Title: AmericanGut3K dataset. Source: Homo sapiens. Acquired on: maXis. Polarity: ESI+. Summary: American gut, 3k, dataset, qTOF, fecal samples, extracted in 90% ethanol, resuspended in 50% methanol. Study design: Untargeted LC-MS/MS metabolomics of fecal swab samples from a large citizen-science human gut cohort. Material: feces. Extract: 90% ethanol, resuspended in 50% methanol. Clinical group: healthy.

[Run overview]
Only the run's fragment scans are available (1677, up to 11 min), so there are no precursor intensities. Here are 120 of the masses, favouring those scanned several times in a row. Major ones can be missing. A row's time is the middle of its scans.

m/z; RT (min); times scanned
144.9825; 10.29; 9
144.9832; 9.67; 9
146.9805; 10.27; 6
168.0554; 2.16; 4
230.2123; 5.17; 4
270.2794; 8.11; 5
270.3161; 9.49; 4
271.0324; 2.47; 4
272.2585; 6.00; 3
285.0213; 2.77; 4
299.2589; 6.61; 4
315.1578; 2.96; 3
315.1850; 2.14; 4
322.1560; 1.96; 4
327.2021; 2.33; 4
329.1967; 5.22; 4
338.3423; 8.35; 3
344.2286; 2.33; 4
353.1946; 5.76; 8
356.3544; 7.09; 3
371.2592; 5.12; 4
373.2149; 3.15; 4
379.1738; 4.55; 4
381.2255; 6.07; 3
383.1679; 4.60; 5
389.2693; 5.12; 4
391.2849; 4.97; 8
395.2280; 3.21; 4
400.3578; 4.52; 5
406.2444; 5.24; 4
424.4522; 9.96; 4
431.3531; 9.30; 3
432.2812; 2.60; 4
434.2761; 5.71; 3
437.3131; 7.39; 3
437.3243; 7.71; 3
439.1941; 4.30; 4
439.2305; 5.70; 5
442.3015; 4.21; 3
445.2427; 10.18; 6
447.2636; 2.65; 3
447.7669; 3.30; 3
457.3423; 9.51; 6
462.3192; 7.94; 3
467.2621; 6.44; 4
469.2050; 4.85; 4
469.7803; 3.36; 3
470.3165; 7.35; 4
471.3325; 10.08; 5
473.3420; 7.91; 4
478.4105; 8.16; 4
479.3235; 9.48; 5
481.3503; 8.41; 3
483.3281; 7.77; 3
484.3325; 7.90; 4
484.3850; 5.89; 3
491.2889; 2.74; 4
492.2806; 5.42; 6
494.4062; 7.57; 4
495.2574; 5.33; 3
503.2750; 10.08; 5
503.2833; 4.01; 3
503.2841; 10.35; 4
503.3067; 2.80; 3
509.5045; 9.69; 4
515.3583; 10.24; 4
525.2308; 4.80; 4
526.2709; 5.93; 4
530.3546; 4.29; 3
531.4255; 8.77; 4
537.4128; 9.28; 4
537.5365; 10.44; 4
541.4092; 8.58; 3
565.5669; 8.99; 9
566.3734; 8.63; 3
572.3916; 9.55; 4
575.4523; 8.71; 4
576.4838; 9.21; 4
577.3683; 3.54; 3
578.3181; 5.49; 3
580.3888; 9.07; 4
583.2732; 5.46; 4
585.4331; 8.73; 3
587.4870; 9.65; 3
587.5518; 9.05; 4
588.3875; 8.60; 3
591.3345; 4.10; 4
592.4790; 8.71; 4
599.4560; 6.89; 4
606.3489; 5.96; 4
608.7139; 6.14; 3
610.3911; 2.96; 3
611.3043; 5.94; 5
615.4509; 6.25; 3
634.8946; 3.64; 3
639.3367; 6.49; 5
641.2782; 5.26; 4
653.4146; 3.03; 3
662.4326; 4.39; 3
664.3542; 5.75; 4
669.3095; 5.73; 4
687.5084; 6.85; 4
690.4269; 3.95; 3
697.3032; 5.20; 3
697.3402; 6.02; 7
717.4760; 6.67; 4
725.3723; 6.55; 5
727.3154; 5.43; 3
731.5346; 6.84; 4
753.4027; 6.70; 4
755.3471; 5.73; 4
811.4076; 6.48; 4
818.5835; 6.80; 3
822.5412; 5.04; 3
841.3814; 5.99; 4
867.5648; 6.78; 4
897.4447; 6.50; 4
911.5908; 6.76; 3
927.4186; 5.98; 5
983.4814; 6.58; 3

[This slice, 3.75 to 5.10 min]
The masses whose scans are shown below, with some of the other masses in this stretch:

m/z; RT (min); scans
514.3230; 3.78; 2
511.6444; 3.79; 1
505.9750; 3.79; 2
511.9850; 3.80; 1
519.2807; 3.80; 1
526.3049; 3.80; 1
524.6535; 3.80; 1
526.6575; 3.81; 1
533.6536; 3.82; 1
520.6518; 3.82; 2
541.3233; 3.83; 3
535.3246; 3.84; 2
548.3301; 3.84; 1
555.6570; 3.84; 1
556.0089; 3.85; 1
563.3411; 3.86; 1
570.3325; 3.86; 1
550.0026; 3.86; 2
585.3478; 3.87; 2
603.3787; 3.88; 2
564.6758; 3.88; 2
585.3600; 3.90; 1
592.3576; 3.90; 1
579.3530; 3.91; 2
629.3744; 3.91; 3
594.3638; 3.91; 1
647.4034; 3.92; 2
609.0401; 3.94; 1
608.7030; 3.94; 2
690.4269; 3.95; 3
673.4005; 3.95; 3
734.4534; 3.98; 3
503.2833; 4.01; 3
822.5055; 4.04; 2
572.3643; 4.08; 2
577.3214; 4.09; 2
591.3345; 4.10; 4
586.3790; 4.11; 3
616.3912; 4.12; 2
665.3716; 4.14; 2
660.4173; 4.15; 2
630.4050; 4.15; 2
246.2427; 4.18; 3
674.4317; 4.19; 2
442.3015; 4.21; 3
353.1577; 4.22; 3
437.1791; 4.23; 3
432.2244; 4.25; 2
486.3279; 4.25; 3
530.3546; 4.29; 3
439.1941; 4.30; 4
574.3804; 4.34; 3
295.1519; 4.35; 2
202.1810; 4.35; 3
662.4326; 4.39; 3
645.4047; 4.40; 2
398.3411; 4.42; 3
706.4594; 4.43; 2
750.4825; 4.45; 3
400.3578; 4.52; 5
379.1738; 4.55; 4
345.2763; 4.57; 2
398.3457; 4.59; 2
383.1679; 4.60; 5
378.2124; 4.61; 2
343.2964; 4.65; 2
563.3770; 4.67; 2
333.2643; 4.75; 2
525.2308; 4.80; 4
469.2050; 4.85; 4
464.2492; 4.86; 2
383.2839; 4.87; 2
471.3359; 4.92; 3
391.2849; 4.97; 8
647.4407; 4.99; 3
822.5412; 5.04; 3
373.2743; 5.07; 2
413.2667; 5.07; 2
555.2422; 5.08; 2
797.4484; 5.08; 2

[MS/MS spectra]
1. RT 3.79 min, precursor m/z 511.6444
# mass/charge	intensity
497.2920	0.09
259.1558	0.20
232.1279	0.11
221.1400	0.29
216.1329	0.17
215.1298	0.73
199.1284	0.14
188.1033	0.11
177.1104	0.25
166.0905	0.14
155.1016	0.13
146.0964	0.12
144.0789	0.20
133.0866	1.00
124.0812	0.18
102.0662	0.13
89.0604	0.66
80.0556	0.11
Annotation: Small ions: 146.0964 C10H12N+, 89.0604 C4H9O2+. Often a marker: 89.0604 (polyethylene glycol unit); isomers are possible.

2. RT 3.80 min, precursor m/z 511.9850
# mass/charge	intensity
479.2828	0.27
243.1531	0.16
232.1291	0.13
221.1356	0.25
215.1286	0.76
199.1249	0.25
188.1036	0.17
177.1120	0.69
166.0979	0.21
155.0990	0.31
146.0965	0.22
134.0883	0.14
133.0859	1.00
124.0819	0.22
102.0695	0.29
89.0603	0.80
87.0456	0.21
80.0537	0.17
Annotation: Small ions: 146.0965 C10H12N+, 89.0603 C4H9O2+. Often a marker: 89.0603 (polyethylene glycol unit); isomers are possible.

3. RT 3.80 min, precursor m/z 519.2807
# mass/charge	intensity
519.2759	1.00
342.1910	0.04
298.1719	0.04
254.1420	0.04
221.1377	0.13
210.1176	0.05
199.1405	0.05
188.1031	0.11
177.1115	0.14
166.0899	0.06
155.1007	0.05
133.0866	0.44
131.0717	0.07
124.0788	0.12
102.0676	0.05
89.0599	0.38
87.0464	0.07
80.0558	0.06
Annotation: Ion C25H43O11+, likely [M+H]+ of C25H42O11; structure open. A better scan would help confirm this.
Possible structures for C25H42O11 [M+H]+ (probability):
- O=Cc1ccc(OCCOCCOCCOCCOCCOCCOCCOCCOCCO)cc1, p=17%
- not listed, p=83%
Peak assignments:
- 89.0599 = C4H9O2+
- 221.1377 = C10H21O5+
- 519.2759 = C25H43O11+ precursor

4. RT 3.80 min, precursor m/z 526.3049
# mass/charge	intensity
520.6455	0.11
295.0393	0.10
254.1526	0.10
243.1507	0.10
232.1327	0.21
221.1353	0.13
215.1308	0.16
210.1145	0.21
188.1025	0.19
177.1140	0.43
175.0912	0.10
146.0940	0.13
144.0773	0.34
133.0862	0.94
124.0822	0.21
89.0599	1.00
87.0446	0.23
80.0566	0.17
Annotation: Small ions: 89.0599 C4H9O2+, 87.0446 C4H7O2+. Often a marker: 89.0599 (polyethylene glycol unit); isomers are possible.

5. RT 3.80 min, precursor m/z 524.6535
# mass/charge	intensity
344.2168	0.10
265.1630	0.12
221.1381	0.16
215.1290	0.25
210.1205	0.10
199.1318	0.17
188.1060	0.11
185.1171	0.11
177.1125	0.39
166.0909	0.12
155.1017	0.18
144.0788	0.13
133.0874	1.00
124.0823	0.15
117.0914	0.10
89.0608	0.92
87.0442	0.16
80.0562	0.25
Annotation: Small ions: 117.0914 C6H13O2+, 87.0442 C4H7O2+.

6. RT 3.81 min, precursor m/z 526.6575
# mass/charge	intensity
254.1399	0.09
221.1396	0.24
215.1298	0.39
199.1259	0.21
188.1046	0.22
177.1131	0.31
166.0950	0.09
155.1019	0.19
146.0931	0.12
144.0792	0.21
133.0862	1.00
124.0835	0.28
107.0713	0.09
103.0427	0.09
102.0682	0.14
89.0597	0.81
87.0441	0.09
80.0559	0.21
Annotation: Small ions: 89.0597 C4H9O2+, 87.0441 C4H7O2+. Often a marker: 89.0597 (polyethylene glycol unit); isomers are possible.

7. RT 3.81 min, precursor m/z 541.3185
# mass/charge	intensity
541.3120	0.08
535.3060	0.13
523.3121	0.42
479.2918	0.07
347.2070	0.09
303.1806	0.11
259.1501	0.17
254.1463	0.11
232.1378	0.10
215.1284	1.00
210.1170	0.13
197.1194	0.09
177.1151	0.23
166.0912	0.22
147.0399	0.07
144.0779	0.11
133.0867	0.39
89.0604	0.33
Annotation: Ion C25H49O12+, likely [M+H]+ of C25H48O12; structure open. A better scan would help confirm this.
Possible structures for C25H48O12 [M+H]+ (probability):
- O=C(O)CCCCCCCC(=O)OCCOCCOCCOCCOCCOCCOCCOCCO (in silico), p=14%
- not listed, p=86%
Peak assignments:
- 89.0604 = C4H9O2+
- 215.1284 = C11H19O4+
- 303.1806 = C15H27O6+
- 347.2070 = C17H31O7+ loss of C8H18O5
- 523.3121 = C25H47O11+ loss of H2O

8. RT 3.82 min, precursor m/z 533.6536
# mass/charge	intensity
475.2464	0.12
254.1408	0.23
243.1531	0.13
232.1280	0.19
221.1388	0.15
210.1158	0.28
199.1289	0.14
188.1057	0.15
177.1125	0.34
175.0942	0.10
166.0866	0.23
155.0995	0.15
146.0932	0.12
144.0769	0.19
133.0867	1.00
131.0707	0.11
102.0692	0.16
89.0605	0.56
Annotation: Small ions: 131.0707 C6H11O3+, 89.0605 C4H9O2+. Often a marker: 89.0605 (polyethylene glycol unit); isomers are possible.

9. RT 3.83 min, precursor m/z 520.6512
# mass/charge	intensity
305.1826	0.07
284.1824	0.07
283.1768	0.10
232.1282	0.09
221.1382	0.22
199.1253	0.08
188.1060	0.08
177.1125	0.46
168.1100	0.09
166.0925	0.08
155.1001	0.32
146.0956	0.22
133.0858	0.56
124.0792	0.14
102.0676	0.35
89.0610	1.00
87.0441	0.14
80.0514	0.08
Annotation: Small ions: 146.0956 C10H12N+, 87.0441 C4H7O2+.

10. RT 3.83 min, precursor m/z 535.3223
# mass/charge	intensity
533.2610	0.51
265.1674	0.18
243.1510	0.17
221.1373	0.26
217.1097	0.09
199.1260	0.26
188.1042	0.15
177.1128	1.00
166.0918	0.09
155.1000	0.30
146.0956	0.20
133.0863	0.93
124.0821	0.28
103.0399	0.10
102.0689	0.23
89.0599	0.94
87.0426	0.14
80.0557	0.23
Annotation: Small ions: 146.0956 C10H12N+, 89.0599 C4H9O2+. Often a marker: 89.0599 (polyethylene glycol unit); isomers are possible.

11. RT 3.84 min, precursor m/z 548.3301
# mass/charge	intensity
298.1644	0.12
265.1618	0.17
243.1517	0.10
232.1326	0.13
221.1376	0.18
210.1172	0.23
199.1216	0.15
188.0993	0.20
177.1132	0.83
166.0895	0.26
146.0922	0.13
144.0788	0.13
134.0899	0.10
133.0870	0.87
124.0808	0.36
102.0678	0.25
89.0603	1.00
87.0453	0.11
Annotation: Tentative composition C23H50NO13+. A better scan would help confirm this.

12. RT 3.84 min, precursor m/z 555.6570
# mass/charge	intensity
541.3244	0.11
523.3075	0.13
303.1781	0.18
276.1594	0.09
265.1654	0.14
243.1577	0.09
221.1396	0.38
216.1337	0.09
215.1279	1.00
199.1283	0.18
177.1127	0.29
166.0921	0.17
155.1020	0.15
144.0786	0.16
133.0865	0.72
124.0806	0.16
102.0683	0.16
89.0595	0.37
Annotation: Small ions: 89.0595 C4H9O2+. Often a marker: 89.0595 (polyethylene glycol unit); isomers are possible.

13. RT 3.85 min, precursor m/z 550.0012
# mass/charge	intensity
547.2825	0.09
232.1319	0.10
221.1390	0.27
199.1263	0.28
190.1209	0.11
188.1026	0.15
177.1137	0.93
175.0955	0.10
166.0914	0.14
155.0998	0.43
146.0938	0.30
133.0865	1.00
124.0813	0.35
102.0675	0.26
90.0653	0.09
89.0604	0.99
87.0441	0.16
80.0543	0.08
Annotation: Small ions: 89.0604 C4H9O2+, 87.0441 C4H7O2+. Often a marker: 89.0604 (polyethylene glycol unit); isomers are possible.

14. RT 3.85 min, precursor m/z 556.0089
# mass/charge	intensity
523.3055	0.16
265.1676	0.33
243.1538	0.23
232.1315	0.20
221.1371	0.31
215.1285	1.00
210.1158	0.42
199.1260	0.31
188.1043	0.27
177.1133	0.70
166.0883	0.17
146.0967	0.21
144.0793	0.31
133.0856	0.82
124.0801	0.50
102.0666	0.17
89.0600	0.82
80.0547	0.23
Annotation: Small ions: 146.0967 C10H12N+, 89.0600 C4H9O2+. Often a marker: 89.0600 (polyethylene glycol unit); isomers are possible.

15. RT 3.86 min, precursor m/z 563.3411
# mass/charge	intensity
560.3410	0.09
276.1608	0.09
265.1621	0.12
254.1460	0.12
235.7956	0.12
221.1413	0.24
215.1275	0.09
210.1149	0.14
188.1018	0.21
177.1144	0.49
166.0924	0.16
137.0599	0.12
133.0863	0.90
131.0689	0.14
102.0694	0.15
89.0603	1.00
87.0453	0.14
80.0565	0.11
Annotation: Small ions: 89.0603 C4H9O2+. Often a marker: 89.0603 (polyethylene glycol unit); isomers are possible.

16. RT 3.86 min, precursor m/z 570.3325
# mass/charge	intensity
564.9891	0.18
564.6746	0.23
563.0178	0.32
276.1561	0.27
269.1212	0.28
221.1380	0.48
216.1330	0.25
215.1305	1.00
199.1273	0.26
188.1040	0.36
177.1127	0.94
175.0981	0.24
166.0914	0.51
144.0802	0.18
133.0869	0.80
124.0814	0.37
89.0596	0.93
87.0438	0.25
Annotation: Small ions: 144.0802 C10H10N+, 89.0596 C4H9O2+, 87.0438 C4H7O2+. Often a marker: 89.0596 (polyethylene glycol unit); isomers are possible.

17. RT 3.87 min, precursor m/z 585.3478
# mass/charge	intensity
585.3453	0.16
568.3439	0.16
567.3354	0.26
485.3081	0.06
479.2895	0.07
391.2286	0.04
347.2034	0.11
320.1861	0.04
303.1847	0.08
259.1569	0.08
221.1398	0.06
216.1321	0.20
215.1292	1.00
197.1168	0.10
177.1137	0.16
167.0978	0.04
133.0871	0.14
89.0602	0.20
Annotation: Tentative composition C27H53O13+. A better scan would help confirm this.

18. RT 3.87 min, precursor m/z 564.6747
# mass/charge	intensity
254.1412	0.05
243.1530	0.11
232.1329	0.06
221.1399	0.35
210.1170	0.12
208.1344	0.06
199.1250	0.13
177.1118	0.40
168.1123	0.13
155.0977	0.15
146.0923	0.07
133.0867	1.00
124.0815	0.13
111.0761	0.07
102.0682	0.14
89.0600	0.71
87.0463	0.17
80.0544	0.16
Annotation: Small ions: 168.1123 C8H14N3O+, 89.0600 C4H9O2+. Often a marker: 89.0600 (polyethylene glycol unit); isomers are possible.

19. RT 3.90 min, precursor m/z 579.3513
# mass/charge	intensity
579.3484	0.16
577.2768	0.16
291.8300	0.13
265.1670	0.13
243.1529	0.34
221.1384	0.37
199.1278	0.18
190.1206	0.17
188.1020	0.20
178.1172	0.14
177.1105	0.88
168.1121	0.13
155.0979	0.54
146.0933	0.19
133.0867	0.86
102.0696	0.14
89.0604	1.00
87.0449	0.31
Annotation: Tentative composition C32H51O9+. A better scan would help confirm this.

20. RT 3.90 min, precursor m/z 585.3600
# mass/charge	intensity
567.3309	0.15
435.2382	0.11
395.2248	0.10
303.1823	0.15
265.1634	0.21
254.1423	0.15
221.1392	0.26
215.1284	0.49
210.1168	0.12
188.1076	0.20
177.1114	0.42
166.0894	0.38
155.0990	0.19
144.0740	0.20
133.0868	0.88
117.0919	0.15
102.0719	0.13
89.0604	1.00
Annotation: Small ions: 89.0604 C4H9O2+. Often a marker: 89.0604 (polyethylene glycol unit); isomers are possible.

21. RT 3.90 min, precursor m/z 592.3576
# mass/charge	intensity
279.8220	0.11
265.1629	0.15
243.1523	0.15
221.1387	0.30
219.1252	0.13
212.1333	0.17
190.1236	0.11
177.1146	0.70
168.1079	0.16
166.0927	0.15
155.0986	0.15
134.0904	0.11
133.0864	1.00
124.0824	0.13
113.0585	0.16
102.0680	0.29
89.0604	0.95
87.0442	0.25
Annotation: Small ions: 89.0604 C4H9O2+, 87.0442 C4H7O2+. Often a marker: 89.0604 (polyethylene glycol unit); isomers are possible.

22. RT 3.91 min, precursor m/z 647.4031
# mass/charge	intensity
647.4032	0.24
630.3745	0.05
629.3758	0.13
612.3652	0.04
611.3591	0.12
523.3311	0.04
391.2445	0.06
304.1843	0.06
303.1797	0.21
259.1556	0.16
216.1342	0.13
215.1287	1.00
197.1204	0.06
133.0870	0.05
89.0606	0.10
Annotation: Ranked ion formulas (unconfirmed): C34H55N4O8+, score 0.11.

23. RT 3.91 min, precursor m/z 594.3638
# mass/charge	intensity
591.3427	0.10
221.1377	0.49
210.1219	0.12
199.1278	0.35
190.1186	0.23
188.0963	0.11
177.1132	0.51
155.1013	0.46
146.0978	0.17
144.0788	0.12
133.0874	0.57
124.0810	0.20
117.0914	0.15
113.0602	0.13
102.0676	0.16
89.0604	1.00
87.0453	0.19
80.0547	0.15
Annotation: Small ions: 117.0914 C6H13O2+, 113.0602 C6H9O2+, 89.0604 C4H9O2+. Often a marker: 89.0604 (polyethylene glycol unit); isomers are possible.

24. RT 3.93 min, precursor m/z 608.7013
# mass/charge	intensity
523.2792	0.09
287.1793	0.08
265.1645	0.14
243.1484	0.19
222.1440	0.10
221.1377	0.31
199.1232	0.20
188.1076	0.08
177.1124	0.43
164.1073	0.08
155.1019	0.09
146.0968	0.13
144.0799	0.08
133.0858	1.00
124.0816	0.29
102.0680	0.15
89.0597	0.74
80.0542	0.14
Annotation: Small ions: 164.1073 C10H14NO+, 146.0968 C10H12N+, 144.0799 C10H10N+, 89.0597 C4H9O2+. Often a marker: 89.0597 (polyethylene glycol unit); isomers are possible.

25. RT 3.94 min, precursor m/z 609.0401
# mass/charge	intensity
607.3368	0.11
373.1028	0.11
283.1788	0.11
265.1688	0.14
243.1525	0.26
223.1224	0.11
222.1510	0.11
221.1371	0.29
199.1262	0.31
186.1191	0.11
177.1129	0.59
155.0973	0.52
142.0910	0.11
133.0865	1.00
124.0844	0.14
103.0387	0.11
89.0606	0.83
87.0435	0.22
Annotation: Small ions: 103.0387 C4H7O3+, 87.0435 C4H7O2+.

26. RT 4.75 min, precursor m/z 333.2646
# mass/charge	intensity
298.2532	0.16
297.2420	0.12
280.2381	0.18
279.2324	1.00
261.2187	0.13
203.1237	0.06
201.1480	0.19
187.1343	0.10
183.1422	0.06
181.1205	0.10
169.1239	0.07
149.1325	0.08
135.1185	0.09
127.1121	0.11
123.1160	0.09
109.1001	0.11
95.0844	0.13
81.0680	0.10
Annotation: Ion C18H37O5+, likely [M+H]+ of C18H36O5; structure open.
Possible structures for C18H36O5 [M+H]+ (probability):
- 10,11,12-trihydroxyoctadecanoic acid, CCCCCCC(O)C(O)C(O)CCCCCCCCC(=O)O, p=9%
- 9,11,12-trihydroxyoctadecanoic acid, CCCCCCC(O)C(O)CC(O)CCCCCCCC(=O)O, p=4%
- 9,10,12-trihydroxyoctadecanoic acid, CCCCCCC(O)CC(O)C(O)CCCCCCCC(=O)O, p=4%
- Isophloionolic acid, O=C(O)CCCCCCCC(O)C(O)CCCCCCCCO, p=3%
- not listed, p=80%
Peak assignments:
- 95.0844 = C7H11+
- 109.1001 = C8H13+
- 123.1160 = C9H15+
- 127.1121 = C8H15O+
- 149.1325 = C11H17+
- 201.1480 = C11H21O3+ loss of C7H16O2
- 279.2324 = C18H31O2+ loss of 3 H2O
- 297.2420 = C18H33O3+ loss of 2 H2O

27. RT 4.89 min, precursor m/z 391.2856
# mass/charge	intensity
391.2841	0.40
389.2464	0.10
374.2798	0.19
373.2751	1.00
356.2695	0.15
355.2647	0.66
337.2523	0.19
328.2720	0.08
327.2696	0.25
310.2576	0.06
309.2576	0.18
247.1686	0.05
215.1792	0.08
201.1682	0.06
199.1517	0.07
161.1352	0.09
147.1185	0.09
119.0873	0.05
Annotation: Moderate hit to 12-Ketolithocholic acid, CC(CCC(=O)O)C1CCC2C3CCC4CC(O)CCC4(C)C3CC(=O)C12C; C24H38O4 as [M+H]+. The formula is firmer than the structure.
Peak assignments:
- 215.1792 = C16H23+ loss of C8H16O4
- 247.1686 = C16H23O2+ loss of C8H16O2
- 309.2576 = C23H33+
- 327.2696 = C23H35O+ loss of CH2O2 + H2O
- 337.2523 = C24H33O+ loss of 3 H2O
- 355.2647 = C24H35O2+ loss of 2 H2O
- 373.2751 = C24H37O3+ loss of H2O
- 391.2841 = C24H39O4+ precursor

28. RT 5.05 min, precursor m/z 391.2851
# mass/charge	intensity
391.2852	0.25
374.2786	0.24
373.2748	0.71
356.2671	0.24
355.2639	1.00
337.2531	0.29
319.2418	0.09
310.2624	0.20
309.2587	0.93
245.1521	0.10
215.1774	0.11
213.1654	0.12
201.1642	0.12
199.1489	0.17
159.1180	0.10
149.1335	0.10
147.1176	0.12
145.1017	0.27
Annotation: 12-Ketolithocholic acid, C24H38O4, [M+H]+, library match (level 2). SMILES CC(CCC(=O)O)C1CCC2C3CCC4CC(O)CCC4(C)C3CC(=O)C12C.
Peak assignments:
- 145.1017 = C11H13+
- 147.1176 = C11H15+
- 199.1489 = C15H19+ loss of C9H20O4
- 201.1642 = C15H21+ loss of C9H18O4
- 245.1521 = C16H21O2+ loss of C8H18O2
- 309.2587 = C23H33+
- 319.2418 = C24H31+
- 337.2531 = C24H33O+ loss of 3 H2O
- 355.2639 = C24H35O2+ loss of 2 H2O
- 373.2748 = C24H37O3+ loss of H2O
- 391.2852 = C24H39O4+ precursor

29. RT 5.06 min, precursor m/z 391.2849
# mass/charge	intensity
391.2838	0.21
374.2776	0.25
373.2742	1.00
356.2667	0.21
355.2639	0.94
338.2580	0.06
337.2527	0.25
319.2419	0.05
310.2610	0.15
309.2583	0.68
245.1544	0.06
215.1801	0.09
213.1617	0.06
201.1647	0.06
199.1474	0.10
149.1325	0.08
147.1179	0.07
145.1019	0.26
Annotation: Level 3: C24H38O4 | [M+H]+ | 12-Ketolithocholic acid or isomer | CC(CCC(=O)O)C1CCC2C3CCC4CC(O)CCC4(C)C3CC(=O)C12C.
Peak assignments:
- 149.1325 = C11H17+
- 199.1474 = C15H19+ loss of C9H20O4
- 201.1647 = C15H21+ loss of C9H18O4
- 215.1801 = C16H23+ loss of C8H16O4
- 245.1544 = C16H21O2+ loss of C8H18O2
- 309.2583 = C23H33+
- 319.2419 = C24H31+
- 337.2527 = C24H33O+ loss of 3 H2O
- 355.2639 = C24H35O2+ loss of 2 H2O
- 373.2742 = C24H37O3+ loss of H2O
- 391.2838 = C24H39O4+ precursor

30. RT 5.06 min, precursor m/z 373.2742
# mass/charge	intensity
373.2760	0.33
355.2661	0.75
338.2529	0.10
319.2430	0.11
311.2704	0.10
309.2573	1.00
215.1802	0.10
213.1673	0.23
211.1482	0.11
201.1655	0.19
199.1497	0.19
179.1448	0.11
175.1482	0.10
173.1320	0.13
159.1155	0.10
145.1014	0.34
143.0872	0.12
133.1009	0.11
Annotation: Composition C24H37O3+; not identified further. Likely class: Steroids and steroid derivatives.
Possible structures (probability):
- 12-Ketolithocholic acid, CC(CCC(=O)O)C1CCC2C3CCC4CC(O)CCC4(C)C3CC(=O)C12C as [M+H-H2O]+, p=10%
- CC(CCC(=O)O)C1CCC2C3CCC4C=CCCC4(C)C3CC(=O)C12C as [M+H]+ (in silico), p=3%
- not listed, p=87%
Peak assignments:
- 145.1014 = C11H13+
- 159.1155 = C12H15+
- 173.1320 = C13H17+
- 175.1482 = C13H19+ loss of C11H18O3
- 211.1482 = C16H19+ loss of C8H18O3
- 215.1802 = C16H23+ loss of C8H14O3
- 309.2573 = C23H33+ loss of CH2O2 + H2O
- 319.2430 = C24H31+ loss of 3 H2O
- 373.2760 = C24H37O3+ precursor

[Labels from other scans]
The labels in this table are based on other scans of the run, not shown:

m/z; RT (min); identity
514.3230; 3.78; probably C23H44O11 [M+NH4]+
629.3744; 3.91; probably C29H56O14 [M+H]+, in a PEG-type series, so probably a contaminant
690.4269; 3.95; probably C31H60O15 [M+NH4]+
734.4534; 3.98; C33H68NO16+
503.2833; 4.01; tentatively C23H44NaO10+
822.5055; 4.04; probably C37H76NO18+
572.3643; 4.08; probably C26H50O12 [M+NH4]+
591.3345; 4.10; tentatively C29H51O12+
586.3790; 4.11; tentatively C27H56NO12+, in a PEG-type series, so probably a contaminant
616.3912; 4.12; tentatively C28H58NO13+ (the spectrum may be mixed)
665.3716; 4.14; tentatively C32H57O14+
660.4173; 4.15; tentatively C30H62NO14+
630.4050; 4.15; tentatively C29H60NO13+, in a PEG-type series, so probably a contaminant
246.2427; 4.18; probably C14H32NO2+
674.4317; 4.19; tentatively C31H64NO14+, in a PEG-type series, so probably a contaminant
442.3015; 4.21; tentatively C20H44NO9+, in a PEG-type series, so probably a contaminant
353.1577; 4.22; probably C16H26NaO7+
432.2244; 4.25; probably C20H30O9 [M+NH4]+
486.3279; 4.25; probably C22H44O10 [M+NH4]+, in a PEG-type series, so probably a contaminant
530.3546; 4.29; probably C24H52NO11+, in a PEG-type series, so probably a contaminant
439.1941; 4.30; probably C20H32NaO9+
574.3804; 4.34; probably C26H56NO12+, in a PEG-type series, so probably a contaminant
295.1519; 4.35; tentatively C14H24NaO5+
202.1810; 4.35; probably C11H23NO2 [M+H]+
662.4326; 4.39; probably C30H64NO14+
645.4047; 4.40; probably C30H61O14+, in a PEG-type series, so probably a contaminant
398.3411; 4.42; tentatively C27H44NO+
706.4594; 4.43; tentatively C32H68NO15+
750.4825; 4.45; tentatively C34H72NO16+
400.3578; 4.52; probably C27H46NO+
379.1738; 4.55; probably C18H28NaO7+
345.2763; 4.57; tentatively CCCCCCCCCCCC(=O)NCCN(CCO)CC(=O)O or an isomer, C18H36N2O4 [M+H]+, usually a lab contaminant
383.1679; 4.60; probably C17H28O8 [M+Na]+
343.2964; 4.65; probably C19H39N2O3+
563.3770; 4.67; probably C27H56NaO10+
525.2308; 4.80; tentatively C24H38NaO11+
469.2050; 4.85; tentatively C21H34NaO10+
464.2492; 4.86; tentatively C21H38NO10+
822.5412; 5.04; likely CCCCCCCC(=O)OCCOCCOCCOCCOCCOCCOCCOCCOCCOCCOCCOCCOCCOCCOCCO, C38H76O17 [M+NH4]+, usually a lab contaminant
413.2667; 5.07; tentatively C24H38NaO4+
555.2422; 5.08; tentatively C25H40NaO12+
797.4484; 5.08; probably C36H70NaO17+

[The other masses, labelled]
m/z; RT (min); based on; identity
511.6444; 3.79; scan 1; no label
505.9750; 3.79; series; probably a PEG-type polymer or detergent, one of a series with steps of C2H4O
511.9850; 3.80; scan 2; no label
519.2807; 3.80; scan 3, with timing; probably C25H42O11 [M+H]+, though it may just be [M+Na]+ of the molecule that gives 514.3230 (C23H44O11)
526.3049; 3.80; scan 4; no label
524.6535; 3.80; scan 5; no label
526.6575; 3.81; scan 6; no label
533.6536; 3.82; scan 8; no label
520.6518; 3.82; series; probably a PEG-type polymer or detergent, one of a series with steps of C2H4O
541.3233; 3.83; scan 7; probably C25H48O12 [M+H]+, in a PEG-type series, so probably a contaminant
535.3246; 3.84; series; probably a PEG-type polymer or detergent, one of a series with steps of C2H4O
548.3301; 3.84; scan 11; tentatively C23H50NO13+
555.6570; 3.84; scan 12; no label
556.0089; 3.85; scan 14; no label
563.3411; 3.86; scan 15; no label
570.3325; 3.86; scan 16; no label
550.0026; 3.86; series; probably a PEG-type polymer or detergent, one of a series with steps of C2H4O
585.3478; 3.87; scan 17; tentatively C27H53O13+, in a PEG-type series, so probably a contaminant
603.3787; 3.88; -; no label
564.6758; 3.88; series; probably a PEG-type polymer or detergent, one of a series with steps of C2H4O
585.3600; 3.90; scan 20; no label
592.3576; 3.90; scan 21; no label
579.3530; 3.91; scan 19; tentatively C32H51O9+, in a PEG-type series, so probably a contaminant
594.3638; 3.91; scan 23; no label
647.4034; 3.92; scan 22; no label
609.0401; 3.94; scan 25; no label
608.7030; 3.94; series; probably a PEG-type polymer or detergent, one of a series with steps of C2H4O
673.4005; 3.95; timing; probably [M+H]+ of the molecule that gives 690.4269 (C31H60O15)
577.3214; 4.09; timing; probably [M+Na]+ of the molecule that gives 572.3643 (C26H50O12)
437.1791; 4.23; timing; probably [M+Na]+ of the molecule that gives 432.2244 (C20H30O9)
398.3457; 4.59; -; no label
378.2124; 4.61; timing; probably [M+NH4]+ of the molecule that gives 383.1679 (C17H28O8)
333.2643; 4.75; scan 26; probably C18H36O5 [M+H]+
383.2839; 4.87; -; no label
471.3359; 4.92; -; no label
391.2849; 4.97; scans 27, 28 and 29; putatively 12-Ketolithocholic acid, C24H38O4 [M+H]+
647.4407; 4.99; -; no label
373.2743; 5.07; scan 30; C24H37O3+

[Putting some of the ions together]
- At 3.95 min, 2 masses probably come from one molecule, C31H60O15: 690.4269 [M+NH4]+ and 673.4005 [M+H]+.
- At 4.08 min, 2 masses probably come from one molecule, C26H50O12: 572.3643 [M+NH4]+ and 577.3214 [M+Na]+.
- At 4.25 min, 2 masses probably come from one molecule, C20H30O9: 432.2244 [M+NH4]+ and 437.1791 [M+Na]+.
- At 4.60 min, 2 masses probably come from one molecule, C17H28O8: 383.1679 [M+Na]+ and 378.2124 [M+NH4]+.